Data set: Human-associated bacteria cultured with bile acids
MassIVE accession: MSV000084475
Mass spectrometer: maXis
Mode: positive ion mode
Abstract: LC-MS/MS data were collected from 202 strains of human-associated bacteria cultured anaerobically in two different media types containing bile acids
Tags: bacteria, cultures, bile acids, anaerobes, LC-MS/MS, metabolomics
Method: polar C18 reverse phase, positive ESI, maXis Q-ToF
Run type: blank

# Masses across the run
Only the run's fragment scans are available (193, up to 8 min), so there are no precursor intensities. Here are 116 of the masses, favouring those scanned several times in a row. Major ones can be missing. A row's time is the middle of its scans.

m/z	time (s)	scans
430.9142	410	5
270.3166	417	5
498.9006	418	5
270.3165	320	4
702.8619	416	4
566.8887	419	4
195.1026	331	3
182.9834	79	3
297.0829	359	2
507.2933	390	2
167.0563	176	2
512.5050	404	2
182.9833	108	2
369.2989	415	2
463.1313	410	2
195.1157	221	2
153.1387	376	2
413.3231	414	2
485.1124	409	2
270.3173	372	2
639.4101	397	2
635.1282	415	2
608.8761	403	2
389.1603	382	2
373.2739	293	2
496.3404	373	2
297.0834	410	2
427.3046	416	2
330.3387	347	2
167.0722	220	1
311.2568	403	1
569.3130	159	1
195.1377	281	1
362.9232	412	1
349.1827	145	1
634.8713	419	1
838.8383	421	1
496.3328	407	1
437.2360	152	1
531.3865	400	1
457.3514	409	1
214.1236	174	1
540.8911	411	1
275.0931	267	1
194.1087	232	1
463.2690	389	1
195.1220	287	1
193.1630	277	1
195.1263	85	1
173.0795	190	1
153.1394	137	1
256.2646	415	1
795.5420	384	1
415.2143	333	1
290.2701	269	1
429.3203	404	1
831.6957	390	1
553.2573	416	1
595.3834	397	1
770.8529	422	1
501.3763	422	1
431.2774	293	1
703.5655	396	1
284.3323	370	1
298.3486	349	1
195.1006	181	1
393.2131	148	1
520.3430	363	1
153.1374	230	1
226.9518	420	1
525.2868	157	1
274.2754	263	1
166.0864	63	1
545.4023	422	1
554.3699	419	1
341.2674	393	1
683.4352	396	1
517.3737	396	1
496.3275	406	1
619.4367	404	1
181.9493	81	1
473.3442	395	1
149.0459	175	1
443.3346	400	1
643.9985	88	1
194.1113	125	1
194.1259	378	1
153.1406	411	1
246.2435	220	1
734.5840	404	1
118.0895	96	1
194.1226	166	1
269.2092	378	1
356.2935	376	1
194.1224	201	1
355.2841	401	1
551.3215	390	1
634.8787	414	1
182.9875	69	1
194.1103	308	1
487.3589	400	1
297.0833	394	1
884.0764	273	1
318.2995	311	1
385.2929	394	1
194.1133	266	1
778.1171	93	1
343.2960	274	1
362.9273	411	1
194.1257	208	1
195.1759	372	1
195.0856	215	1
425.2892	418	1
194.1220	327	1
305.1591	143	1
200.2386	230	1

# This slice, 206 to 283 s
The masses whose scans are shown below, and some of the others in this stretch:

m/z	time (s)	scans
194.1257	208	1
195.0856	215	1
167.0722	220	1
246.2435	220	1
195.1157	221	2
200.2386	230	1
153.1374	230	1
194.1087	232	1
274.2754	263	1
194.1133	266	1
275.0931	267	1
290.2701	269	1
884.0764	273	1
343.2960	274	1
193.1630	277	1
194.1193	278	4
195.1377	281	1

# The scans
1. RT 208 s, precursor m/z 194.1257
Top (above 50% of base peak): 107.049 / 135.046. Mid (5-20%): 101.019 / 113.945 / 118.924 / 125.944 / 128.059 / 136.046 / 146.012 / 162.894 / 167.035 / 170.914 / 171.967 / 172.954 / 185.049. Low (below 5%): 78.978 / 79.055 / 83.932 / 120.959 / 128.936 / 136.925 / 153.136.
Ion formula C12H17O2+; adduct and structure open. What was isolated is the M+1 isotope of that ion.

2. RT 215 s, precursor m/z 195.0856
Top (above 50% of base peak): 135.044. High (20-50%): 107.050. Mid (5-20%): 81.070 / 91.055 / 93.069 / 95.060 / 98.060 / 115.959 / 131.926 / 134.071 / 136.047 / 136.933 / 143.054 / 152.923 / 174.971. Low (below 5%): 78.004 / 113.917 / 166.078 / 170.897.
By mass alone: 134.071 C7H8N3+, 98.060 C5H8NO+, 95.060 C5H7N2+, 81.070 C6H9+. No formula scored well. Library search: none.

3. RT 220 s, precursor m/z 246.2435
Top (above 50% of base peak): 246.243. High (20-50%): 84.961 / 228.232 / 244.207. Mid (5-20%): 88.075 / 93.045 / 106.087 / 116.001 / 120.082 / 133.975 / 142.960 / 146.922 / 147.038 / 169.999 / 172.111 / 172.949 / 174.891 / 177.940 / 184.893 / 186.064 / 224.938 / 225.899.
Ion formula C14H32NO2+; adduct and structure open. This scan alone may not settle the call.

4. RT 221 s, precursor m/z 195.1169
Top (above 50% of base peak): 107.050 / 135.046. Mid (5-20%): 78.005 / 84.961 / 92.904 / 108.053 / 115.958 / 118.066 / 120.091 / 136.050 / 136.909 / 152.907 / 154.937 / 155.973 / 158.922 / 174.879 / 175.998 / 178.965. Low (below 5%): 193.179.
No formula scored well. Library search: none.

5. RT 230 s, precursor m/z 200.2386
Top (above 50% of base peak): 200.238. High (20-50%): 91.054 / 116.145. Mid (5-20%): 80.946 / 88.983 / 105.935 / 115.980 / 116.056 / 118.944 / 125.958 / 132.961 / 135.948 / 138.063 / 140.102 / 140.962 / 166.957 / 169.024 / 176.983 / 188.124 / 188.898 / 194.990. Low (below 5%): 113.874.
Ion formula C13H30N+; adduct and structure open. This scan alone may not settle the call.

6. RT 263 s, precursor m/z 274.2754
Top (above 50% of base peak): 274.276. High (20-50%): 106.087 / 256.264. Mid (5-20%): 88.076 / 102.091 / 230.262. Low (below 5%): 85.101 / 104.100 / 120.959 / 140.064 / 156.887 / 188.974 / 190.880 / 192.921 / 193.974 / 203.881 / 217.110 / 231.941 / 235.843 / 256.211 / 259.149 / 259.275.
Mass differences fit H2O to 256.264. Tentative formulas, best first: C16H36NO2+ 0.68. The first would be C16H35NO2 as [M+H]+. Assuming C16H36NO2+: assigned ions: 256.264 C16H34NO+, 106.087 C4H12NO2+, 102.091 C5H12NO+, 88.076 C4H10NO+, 85.101 C6H13+. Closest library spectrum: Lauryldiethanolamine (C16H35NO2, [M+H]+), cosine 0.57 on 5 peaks; too weak to name it.

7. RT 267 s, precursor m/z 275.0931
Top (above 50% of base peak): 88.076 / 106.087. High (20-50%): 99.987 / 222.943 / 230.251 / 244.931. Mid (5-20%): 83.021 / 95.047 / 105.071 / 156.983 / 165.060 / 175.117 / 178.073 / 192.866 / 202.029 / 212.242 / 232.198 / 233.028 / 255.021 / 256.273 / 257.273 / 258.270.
By mass alone: 106.087 C4H12NO2+. No formula scored well. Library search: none.

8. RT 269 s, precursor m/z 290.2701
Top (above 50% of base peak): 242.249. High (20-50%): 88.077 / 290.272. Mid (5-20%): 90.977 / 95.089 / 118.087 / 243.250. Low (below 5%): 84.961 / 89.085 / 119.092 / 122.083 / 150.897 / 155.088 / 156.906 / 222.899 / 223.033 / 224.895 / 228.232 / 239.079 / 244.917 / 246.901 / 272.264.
Ion formula probably C16H36NO3+.
Peaks: 290.272 C16H36NO3+ precursor; 242.249 C15H32NO+ (loss of CH4O2); 118.087 C5H12NO2+
Possible structures for C16H36NO3 [M]+ (probability): dodecyl-hydroxy-bis(2-hydroxyethyl)azanium, CCCCCCCCCCCC[N+](O)(CCO)CCO 43%; something else 57%

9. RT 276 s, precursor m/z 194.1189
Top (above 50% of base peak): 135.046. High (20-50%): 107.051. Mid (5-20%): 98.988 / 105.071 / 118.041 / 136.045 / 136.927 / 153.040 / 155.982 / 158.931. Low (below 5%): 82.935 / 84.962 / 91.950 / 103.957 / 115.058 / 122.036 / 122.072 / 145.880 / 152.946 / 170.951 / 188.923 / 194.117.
Ion formula C11H16NO2+; adduct and structure open. This scan alone may not settle the call. Much of the strong signal is not assigned to this ion.

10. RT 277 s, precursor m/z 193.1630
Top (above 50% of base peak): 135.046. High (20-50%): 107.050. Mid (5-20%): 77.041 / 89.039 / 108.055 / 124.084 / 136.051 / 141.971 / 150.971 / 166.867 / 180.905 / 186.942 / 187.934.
No formula scored well. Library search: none.

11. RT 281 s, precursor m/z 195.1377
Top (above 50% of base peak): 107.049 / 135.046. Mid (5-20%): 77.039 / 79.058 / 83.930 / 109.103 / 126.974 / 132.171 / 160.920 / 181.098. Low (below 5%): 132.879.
Ion formula probably C12H19O2+. This scan alone may not settle the call. Much of the strong signal is not assigned to this ion.

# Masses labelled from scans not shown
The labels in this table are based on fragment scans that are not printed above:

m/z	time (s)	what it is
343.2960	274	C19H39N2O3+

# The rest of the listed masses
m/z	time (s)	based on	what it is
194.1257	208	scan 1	perhaps an isotope peak of C12H17O2+
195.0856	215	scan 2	unlabelled
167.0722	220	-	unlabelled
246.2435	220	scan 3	probably C14H32NO2+
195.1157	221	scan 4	unlabelled
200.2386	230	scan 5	probably C13H30N+
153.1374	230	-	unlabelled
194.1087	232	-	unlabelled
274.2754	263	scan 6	unlabelled
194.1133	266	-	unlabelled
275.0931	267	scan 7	unlabelled
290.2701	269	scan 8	tentatively C16H36NO3+
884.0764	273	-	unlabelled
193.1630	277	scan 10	unlabelled
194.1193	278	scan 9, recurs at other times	probably C11H16NO2+ (the spectrum may be mixed) (perhaps background, or a peak's tail)
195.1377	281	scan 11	tentatively C12H19O2+ (the spectrum may be mixed)